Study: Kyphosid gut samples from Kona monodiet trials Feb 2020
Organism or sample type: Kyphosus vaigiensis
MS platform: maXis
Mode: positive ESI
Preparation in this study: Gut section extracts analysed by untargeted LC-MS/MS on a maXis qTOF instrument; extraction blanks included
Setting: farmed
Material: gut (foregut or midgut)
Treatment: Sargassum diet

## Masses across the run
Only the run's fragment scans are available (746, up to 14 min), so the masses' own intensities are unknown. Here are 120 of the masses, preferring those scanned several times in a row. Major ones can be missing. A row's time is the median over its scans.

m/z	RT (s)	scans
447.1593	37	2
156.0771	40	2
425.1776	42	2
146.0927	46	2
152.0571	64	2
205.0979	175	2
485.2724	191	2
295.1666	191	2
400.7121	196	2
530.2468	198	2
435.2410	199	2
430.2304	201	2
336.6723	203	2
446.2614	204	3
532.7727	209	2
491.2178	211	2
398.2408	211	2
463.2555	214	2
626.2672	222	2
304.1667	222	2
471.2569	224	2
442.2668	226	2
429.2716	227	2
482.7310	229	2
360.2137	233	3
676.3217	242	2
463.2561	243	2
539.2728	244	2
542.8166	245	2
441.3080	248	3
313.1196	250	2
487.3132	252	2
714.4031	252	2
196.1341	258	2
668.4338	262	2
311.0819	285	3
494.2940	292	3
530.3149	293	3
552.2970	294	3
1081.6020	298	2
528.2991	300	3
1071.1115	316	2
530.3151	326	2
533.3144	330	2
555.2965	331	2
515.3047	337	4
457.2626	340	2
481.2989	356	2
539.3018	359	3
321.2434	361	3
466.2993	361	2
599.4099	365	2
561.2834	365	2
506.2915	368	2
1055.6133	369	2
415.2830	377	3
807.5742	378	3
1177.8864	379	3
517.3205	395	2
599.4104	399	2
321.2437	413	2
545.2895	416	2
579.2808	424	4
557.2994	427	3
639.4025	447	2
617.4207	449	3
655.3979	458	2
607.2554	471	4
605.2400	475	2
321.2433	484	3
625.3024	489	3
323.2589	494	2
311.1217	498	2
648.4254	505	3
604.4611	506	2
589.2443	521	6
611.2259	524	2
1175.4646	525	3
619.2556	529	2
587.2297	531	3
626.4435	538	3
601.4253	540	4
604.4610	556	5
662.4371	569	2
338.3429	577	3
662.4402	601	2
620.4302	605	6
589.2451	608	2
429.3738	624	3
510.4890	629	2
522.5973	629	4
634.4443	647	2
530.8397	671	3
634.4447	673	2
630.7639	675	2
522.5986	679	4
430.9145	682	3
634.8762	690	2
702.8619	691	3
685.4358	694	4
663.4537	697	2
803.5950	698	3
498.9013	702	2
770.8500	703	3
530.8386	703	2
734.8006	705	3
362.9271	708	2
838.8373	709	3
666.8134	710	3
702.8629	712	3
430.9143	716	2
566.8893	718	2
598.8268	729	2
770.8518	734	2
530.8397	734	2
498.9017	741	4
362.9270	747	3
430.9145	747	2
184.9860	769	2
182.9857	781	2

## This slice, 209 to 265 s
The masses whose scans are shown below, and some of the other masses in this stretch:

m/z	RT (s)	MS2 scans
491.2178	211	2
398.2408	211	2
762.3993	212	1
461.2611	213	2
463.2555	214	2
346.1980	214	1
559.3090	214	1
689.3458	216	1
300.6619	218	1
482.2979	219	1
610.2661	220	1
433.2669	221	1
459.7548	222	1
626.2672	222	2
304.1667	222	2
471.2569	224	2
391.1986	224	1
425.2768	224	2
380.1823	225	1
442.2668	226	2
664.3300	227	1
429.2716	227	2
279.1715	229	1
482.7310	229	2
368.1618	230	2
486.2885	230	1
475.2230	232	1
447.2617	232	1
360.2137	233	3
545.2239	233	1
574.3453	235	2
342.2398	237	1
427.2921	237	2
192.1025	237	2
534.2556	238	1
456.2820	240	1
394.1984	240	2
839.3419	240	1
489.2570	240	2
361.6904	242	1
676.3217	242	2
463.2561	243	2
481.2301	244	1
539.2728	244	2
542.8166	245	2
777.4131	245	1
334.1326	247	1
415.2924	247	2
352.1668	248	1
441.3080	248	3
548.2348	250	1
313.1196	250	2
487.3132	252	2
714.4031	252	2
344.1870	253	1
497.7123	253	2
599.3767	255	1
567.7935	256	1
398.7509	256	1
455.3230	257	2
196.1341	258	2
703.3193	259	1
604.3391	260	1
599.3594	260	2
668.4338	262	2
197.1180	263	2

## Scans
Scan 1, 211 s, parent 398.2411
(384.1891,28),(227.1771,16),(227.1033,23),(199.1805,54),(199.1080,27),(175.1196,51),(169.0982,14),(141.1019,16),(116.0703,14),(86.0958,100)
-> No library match. No formula scored well. Low-mass fragments fit 116.0703 C5H10NO2+, 86.0958 C5H12N+.

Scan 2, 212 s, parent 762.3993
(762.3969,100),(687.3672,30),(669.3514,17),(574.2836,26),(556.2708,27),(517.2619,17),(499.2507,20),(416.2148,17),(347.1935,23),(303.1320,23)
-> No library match. No formula scored well. Precursor loses C2H5NO2 to 687.3672.

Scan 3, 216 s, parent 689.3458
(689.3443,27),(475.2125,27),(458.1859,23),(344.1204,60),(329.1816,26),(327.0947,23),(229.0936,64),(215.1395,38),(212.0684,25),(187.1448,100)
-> C28H49N8O12+; most likely C28H48N8O12 as [M+H]+. No structure assigned.
Assigned peaks:
- 187.1448 C9H19N2O2+
- 212.0684 C9H6N7+
- 215.1395 C10H19N2O3+
- 689.3443 C28H49N8O12+ precursor

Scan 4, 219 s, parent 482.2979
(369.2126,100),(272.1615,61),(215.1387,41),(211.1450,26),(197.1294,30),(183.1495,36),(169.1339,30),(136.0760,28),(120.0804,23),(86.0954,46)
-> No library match. No formula scored well. Low-mass fragments fit 169.1339 C9H17N2O+, 136.0760 C8H10NO+, 120.0804 C8H10N+.

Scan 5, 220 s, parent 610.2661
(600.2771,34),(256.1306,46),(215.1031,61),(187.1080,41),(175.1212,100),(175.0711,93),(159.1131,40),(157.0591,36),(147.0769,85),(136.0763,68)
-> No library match. No formula scored well. Low-mass fragments fit 136.0763 C8H10NO+.

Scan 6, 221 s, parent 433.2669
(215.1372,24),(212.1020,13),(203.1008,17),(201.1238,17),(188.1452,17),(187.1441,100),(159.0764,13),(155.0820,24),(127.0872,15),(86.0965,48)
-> C19H37N4O7+; most likely C19H36N4O7 as [M+H]+. No structure assigned. Class: Polypeptides. This scan alone may not settle the call.
Assigned peaks:
- 86.0965 C5H12N+
- 127.0872 C6H11N2O+
- 155.0820 C7H11N2O2+
- 159.0764 C6H11N2O3+
- 187.1441 C9H19N2O2+
- 201.1238 C9H17N2O3+
- 212.1020 C9H14N3O3+

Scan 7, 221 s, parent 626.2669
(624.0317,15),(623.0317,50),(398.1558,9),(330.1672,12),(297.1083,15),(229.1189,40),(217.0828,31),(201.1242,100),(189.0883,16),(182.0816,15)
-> Tentatively CC(C)CC(NC(=O)C(N)CC(=O)O)C(=O)NC(C(=O)NC(CC(=O)O)C(=O)NC(Cc1ccc(O)cc1)C(=O)O)C(C)O or a related isomer (C27H39N5O12, [M+H]+). Class: Polypeptides.
Assigned peaks:
- 182.0816 C9H12NO3+
- 201.1242 C9H17N2O3+
- 217.0828 C8H13N2O5+
- 229.1189 C10H17N2O4+
- 297.1083 C13H17N2O6+
- 398.1558 C17H24N3O8+

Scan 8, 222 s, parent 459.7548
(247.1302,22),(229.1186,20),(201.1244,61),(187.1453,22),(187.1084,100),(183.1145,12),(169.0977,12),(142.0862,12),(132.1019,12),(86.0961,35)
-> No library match. No formula scored well. Low-mass fragments fit 86.0961 C5H12N+.

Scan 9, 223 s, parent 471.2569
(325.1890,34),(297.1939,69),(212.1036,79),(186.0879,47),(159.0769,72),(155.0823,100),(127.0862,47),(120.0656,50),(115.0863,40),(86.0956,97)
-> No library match. No formula scored well. Low-mass fragments fit 120.0656 C4H10NO3+, 115.0863 C5H11N2O+, 86.0956 C5H12N+.

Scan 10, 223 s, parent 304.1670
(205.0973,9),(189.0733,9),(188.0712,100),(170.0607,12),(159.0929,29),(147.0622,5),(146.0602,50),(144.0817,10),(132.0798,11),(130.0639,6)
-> Tentatively Val-trp, CC(C)C(N)C(=O)NC(Cc1c[nH]c2ccccc12)C(=O)O or a related isomer (C16H21N3O3, [M+H]+). Class: Carboxylic acids and derivatives.
Assigned peaks:
- 132.0798 C9H10N+
- 144.0817 C10H10N+
- 146.0602 C9H8NO+
- 170.0607 C11H8NO+
- 188.0712 C11H10NO2+
- 205.0973 C11H13N2O2+ (loss of C5H9NO)

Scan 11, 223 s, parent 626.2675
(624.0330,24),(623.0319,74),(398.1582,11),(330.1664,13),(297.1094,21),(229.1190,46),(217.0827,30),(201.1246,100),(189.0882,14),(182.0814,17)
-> Tentatively CC(C)CC(NC(=O)C(N)CC(=O)O)C(=O)NC(C(=O)NC(CC(=O)O)C(=O)NC(Cc1ccc(O)cc1)C(=O)O)C(C)O or a related isomer (C27H39N5O12, [M+H]+). Class: Polypeptides.
Assigned peaks:
- 182.0814 C9H12NO3+
- 201.1246 C9H17N2O3+
- 217.0827 C8H13N2O5+
- 229.1190 C10H17N2O4+
- 297.1094 C13H17N2O6+
- 330.1664 C14H24N3O6+

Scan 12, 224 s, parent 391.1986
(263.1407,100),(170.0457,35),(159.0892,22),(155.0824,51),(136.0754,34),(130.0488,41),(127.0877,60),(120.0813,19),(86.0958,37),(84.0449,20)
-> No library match. No formula scored well. Low-mass fragments fit 120.0813 C8H10N+, 86.0958 C5H12N+, 84.0449 C4H6NO+.

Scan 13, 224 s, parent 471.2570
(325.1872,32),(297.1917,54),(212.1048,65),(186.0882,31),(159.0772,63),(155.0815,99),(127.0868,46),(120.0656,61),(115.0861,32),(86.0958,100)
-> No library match. No formula scored well. Low-mass fragments fit 127.0868 C6H11N2O+, 120.0656 C4H10NO3+, 115.0861 C5H11N2O+, 86.0958 C5H12N+.

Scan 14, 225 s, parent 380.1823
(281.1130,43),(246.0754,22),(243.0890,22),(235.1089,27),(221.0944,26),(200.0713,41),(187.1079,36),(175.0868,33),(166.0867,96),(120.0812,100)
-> C18H26N3O6+; most likely C18H25N3O6 as [M+H]+. No structure assigned.
Assigned peaks:
- 120.0812 C8H10N+
- 166.0867 C9H12NO2+
- 175.0868 C10H11N2O+
- 187.1079 C8H15N2O3+
- 200.0713 C12H10NO2+
- 235.1089 C12H15N2O3+
- 243.0890 C14H13NO3+•
- 246.0754 C13H12NO4+
- 281.1130 C13H17N2O5+ (loss of C5H9NO)

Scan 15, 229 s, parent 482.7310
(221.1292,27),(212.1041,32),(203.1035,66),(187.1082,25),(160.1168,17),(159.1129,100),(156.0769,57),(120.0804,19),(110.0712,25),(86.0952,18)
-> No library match. No formula scored well. Low-mass fragments fit 120.0804 C8H10N+.

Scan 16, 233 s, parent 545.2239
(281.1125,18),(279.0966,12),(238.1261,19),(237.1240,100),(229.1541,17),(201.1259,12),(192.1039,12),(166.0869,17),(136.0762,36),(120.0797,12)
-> Tentative composition C26H33N4O9+.
Assigned peaks:
- 136.0762 C8H10NO+
- 166.0869 C9H12NO2+
- 201.1259 C12H15N3+•
- 229.1541 C11H21N2O3+
- 237.1240 C12H17N2O3+
- 279.0966 C13H15N2O5+
- 281.1125 C13H17N2O5+
Possible structures for C26H32N4O9 [M+H]+ (probability):
- CC(O)C(N)C(=O)NC(Cc1ccc(O)cc1)C(=O)NC(CC(=O)O)C(=O)NC(Cc1ccccc1)C(=O)O (in silico) (0.11)
- something else (0.89)

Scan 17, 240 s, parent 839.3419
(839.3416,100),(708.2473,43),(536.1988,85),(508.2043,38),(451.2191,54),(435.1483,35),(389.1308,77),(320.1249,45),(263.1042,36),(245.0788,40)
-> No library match. No formula scored well.

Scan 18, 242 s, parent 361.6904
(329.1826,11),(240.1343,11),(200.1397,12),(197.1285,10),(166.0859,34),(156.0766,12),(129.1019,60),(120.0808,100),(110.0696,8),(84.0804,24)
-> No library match. No formula scored well. Low-mass fragments fit 120.0808 C8H10N+, 84.0804 C5H10N+.

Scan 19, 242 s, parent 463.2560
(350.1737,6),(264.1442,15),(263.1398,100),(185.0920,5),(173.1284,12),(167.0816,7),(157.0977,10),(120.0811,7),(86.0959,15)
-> C23H35N4O6+; most likely C23H34N4O6 as [M+H]+. No structure assigned.
Assigned peaks:
- 86.0959 C5H12N+
- 120.0811 C8H10N+
- 157.0977 C7H13N2O2+
- 167.0816 C8H11N2O2+
- 173.1284 C8H17N2O2+
- 185.0920 C8H13N2O3+
- 263.1398 C14H19N2O3+
Possible structures for C23H34N4O6 [M+H]+ (probability):
- CC(C)CC(N)C(=O)NC(CO)C(=O)N1CCCC1C(=O)NC(Cc1ccccc1)C(=O)O (in silico) (0.05)
- CCC(C)C(N)C(=O)NC(CO)C(=O)N1CCCC1C(=O)NC(Cc1ccccc1)C(=O)O (in silico) (0.05)
- something else (0.90)

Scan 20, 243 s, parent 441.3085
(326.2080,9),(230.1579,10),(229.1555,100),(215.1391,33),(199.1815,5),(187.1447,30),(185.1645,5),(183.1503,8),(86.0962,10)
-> C22H41N4O5+; most likely C22H40N4O5 as [M+H]+. No structure assigned.
Assigned peaks:
- 86.0962 C5H12N+
- 183.1503 C10H19N2O+
- 185.1645 C10H21N2O+
- 187.1447 C9H19N2O2+
- 199.1815 C11H23N2O+
- 215.1391 C10H19N2O3+
- 229.1555 C11H21N2O3+
- 326.2080 C16H28N3O4+

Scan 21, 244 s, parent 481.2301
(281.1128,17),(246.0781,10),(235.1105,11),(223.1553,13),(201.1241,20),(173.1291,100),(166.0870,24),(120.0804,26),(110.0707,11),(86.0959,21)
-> C22H33N4O8+; most likely C22H32N4O8 as [M+H]+. No structure assigned. Class: Polypeptides.
Assigned peaks:
- 86.0959 C5H12N+
- 110.0707 C5H8N3+
- 120.0804 C8H10N+
- 166.0870 C9H12NO2+
- 173.1291 C8H17N2O2+
- 201.1241 C9H17N2O3+
- 281.1128 C13H17N2O5+
Possible structures for C22H32N4O8 [M+H]+ (probability):
- CC(C)CC(NC(=O)C(N)CO)C(=O)NC(CC(=O)O)C(=O)NC(Cc1ccccc1)C(=O)O (in silico) (0.15)
- CCC(C)C(NC(=O)C(N)CO)C(=O)NC(CC(=O)O)C(=O)NC(Cc1ccccc1)C(=O)O (in silico) (0.05)
- something else (0.80)

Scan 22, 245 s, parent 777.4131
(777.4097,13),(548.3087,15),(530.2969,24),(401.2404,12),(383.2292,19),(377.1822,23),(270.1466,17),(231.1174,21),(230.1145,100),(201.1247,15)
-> C36H57N8O11+; most likely C36H56N8O11 as [M+H]+. No structure assigned. Class: Carboxylic acids and derivatives.
Assigned peaks:
- 270.1466 C13H16N7+
- 777.4097 C36H57N8O11+ precursor

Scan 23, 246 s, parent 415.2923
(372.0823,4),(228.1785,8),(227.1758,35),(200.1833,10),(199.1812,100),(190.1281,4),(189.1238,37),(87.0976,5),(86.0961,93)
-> C20H39N4O5+; most likely C20H38N4O5 as [M+H]+. No structure assigned. Class: Polypeptides.
Assigned peaks:
- 86.0961 C5H12N+
- 189.1238 C8H17N2O3+
- 199.1812 C11H23N2O+
- 227.1758 C12H23N2O2+

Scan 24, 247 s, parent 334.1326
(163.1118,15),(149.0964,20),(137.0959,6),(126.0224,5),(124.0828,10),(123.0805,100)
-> Tentative composition C14H24NO6S+. This ion alone may not settle the call.
Assigned peaks:
- 123.0805 C8H11O+
- 126.0224 C2H8NO3S+
- 137.0959 C9H13O+
- 149.0964 C10H13O+
- 163.1118 C11H15O+

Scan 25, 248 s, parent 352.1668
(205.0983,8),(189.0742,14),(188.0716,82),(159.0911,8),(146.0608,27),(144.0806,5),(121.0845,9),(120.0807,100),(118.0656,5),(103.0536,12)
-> [M+H]+ of C20H21N3O3. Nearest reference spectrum H-phe-trp-oh, NC(Cc1ccccc1)C(=O)NC(Cc1c[nH]c2ccccc12)C(=O)O; the fit is partial, so an isomer is as likely. Compound class: Carboxylic acids and derivatives.
Assigned peaks:
- 103.0536 C8H7+
- 120.0807 C8H10N+
- 146.0608 C9H8NO+
- 159.0911 C10H11N2+
- 188.0716 C11H10NO2+
- 205.0983 C11H13N2O2+

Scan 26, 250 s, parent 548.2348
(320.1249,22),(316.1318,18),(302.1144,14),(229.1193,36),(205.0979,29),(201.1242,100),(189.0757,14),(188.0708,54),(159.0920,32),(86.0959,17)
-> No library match. No formula scored well. Low-mass fragments fit 159.0920 C10H11N2+, 86.0959 C5H12N+.

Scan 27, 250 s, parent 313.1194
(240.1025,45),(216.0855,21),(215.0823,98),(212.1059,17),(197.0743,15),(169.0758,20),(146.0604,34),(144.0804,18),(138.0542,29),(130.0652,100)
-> C17H17N2O4+; most likely C17H16N2O4 as [M+H]+. No structure assigned.
Assigned peaks:
- 130.0652 C9H8N+
- 138.0542 C7H8NO2+
- 144.0804 C10H10N+
- 146.0604 C9H8NO+
- 169.0758 C11H9N2+
- 212.1059 C14H14NO+
- 215.0823 C12H11N2O2+ (loss of C5H6O2)
- 240.1025 C15H14NO2+ (loss of C2H3NO2)

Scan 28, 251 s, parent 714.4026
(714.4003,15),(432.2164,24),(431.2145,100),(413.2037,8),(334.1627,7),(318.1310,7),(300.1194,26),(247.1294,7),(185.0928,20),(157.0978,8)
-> C32H56N7O11+; most likely C32H55N7O11 as [M+H]+. No structure assigned.
Assigned peaks:
- 157.0978 C7H13N2O2+
- 185.0928 C8H13N2O3+
- 431.2145 C18H31N4O8+
- 714.4003 C32H56N7O11+ precursor

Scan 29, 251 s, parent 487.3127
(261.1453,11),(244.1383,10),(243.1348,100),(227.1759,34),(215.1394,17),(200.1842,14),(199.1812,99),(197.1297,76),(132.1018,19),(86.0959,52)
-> C23H43N4O7+; most likely C23H42N4O7 as [M+H]+. No structure assigned.
Assigned peaks:
- 86.0959 C5H12N+
- 132.1018 C6H14NO2+
- 197.1297 C10H17N2O2+
- 199.1812 C11H23N2O+
- 215.1394 C10H19N2O3+
- 227.1759 C12H23N2O2+
- 243.1348 C11H19N2O4+
- 261.1453 C11H21N2O5+

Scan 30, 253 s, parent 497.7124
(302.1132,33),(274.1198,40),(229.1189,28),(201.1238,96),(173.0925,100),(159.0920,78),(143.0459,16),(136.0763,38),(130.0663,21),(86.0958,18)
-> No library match. No formula scored well. Low-mass fragments fit 159.0920 C10H11N2+, 136.0763 C8H10NO+, 86.0958 C5H12N+.

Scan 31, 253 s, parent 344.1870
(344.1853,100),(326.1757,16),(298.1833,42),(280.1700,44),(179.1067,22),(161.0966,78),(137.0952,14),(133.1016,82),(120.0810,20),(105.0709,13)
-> Composition C20H26NO4+; not identified further.
Assigned peaks:
- 120.0810 C8H10N+
- 133.1016 C10H13+
- 137.0952 C9H13O+
- 161.0966 C11H13O+
- 179.1067 C11H15O2+
- 280.1700 C19H22NO+ (loss of CH2O2 + H2O)
- 326.1757 C20H24NO3+ (loss of H2O)
- 344.1853 C20H26NO4+ precursor

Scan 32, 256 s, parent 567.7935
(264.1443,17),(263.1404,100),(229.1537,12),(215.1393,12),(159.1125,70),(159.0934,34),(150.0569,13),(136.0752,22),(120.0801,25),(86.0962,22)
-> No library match. No formula scored well. Low-mass fragments fit 120.0801 C8H10N+, 86.0962 C5H12N+.

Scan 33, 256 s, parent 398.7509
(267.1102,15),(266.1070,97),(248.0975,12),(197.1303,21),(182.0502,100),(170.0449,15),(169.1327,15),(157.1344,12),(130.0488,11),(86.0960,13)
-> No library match. No formula scored well. Low-mass fragments fit 157.1344 C8H17N2O+, 86.0960 C5H12N+.

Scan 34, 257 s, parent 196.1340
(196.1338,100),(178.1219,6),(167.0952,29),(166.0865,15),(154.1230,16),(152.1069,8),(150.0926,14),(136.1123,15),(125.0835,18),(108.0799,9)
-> Composition C11H18NO2+; not identified further.
Assigned peaks:
- 108.0799 C7H10N+ (loss of C4H8O2)
- 136.1123 C9H14N+ (loss of C2H4O2)
- 152.1069 C9H14NO+ (loss of C2H4O)
- 154.1230 C9H16NO+ (loss of C2H2O)
- 166.0865 C9H12NO2+ (loss of C2H6)
- 178.1219 C11H16NO+ (loss of H2O)
- 196.1338 C11H18NO2+ precursor

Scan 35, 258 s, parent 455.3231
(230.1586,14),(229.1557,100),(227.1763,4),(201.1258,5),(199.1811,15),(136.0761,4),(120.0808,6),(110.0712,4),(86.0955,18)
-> Composition C23H43N4O5+; not identified further. Class: Polypeptides.
Assigned peaks:
- 86.0955 C5H12N+
- 110.0712 C5H8N3+
- 120.0808 C8H10N+
- 136.0761 C8H10NO+
- 199.1811 C11H23N2O+
- 227.1763 C12H23N2O2+
- 229.1557 C11H21N2O3+

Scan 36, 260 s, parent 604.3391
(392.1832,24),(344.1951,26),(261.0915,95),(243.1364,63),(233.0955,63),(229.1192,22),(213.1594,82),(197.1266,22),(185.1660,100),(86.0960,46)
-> C27H50N5O8S+; most likely C27H49N5O8S as [M+H]+. No structure assigned.
Assigned peaks:
- 86.0960 C5H12N+
- 185.1660 C10H21N2O+
- 197.1266 C8H15N5O+•
- 213.1594 C11H21N2O2+
- 229.1192 C10H17N2O4+
- 243.1364 C14H17N3O+•
- 344.1951 C11H30N5O5S+

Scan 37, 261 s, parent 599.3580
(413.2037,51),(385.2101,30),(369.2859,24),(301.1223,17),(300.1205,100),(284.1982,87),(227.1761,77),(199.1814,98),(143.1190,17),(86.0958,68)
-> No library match. No formula scored well. Low-mass fragments fit 86.0958 C5H12N+.

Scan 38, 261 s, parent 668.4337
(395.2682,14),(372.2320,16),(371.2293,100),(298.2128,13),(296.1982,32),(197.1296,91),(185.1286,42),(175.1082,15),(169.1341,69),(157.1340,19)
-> C32H58N7O8+; most likely C32H57N7O8 as [M+H]+. No structure assigned. Class: Polypeptides.
Assigned peaks:
- 157.1340 C8H17N2O+
- 169.1341 C9H17N2O+
- 175.1082 C7H15N2O3+
- 185.1286 C9H17N2O2+
- 197.1296 C10H17N2O2+
- 298.2128 C15H28N3O3+
- 371.2293 C17H31N4O5+
- 395.2682 C22H37NO5+•

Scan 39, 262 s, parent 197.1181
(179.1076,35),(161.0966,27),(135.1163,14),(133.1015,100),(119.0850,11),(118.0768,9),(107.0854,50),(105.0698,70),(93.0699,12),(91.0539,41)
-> Neutral formula C11H16O3 ([M+H]+); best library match Loliolide, SMILES CC1(C)CC(O)CC2(C)OC(=O)C=C12. No standard was run, so an isomer is possible. Compound class: Benzofurans.
Assigned peaks:
- 91.0539 C7H7+
- 93.0699 C7H9+
- 105.0698 C8H9+ (loss of C3H8O3)
- 107.0854 C8H11+ (loss of C3H6O3)
- 119.0850 C9H11+ (loss of C2H6O3)
- 133.1015 C10H13+ (loss of CH2O2 + H2O)
- 135.1163 C10H15+ (loss of CH2O3)
- 161.0966 C11H13O+ (loss of 2 H2O)
- 179.1076 C11H15O2+ (loss of H2O)

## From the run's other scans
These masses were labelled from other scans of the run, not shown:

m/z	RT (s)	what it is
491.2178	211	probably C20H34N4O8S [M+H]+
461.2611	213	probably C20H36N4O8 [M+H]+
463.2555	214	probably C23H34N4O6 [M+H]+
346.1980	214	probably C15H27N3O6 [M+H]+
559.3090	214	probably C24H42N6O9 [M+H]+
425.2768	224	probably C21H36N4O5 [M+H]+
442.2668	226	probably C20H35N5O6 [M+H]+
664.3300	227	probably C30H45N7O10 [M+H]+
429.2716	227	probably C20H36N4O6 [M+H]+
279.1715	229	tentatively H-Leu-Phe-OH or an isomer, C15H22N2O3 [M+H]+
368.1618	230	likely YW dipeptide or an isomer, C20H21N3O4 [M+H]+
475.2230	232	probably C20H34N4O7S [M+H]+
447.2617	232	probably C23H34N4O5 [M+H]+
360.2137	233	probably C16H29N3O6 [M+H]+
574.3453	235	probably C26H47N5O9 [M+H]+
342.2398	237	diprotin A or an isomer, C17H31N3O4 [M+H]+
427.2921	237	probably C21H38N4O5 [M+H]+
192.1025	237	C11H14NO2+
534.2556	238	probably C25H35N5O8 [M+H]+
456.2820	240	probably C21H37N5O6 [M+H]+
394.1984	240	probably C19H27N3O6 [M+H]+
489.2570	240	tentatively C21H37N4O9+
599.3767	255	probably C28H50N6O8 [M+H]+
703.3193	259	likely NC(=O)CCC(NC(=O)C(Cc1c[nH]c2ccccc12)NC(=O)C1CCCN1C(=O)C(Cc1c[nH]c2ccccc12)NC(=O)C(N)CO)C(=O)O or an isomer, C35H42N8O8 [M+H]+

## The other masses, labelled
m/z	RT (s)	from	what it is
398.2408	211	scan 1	unknown
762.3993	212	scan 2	unknown
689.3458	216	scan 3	probably C28H48N8O12 [M+H]+
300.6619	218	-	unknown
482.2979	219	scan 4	unknown
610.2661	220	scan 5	unknown
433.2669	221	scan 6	probably C19H36N4O7 [M+H]+
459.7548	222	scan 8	unknown
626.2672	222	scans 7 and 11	tentatively CC(C)CC(NC(=O)C(N)CC(=O)O)C(=O)NC(C(=O)NC(CC(=O)O)C(=O)NC(Cc1ccc(O)cc1)C(=O)O)C(C)O or an isomer, C27H39N5O12 [M+H]+
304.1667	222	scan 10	tentatively Val-trp or an isomer, C16H21N3O3 [M+H]+
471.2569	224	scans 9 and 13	unknown
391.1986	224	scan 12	unknown
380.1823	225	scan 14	probably C18H25N3O6 [M+H]+
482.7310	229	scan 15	unknown
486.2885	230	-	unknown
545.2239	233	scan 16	tentatively C26H33N4O9+
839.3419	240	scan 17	unknown
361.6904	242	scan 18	unknown
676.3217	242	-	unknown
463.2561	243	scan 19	probably C23H34N4O6 [M+H]+
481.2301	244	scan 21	probably C22H32N4O8 [M+H]+
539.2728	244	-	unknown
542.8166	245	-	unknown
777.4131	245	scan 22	probably C36H56N8O11 [M+H]+
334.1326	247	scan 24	tentatively C14H24NO6S+
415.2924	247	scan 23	probably C20H38N4O5 [M+H]+
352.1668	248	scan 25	tentatively H-phe-trp-oh or an isomer, C20H21N3O3 [M+H]+
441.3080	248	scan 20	probably C22H40N4O5 [M+H]+
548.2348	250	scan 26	unknown
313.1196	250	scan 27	probably C17H16N2O4 [M+H]+
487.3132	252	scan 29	probably C23H42N4O7 [M+H]+
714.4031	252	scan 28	probably C32H55N7O11 [M+H]+
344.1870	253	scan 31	C20H26NO4+
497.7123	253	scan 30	unknown
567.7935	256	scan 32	unknown
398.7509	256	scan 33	unknown
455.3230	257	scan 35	C23H43N4O5+
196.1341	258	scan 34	C11H18NO2+
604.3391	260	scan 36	probably C27H49N5O8S [M+H]+
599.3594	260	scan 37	unknown
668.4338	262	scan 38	probably C32H57N7O8 [M+H]+
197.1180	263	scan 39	putatively Loliolide, C11H16O3 [M+H]+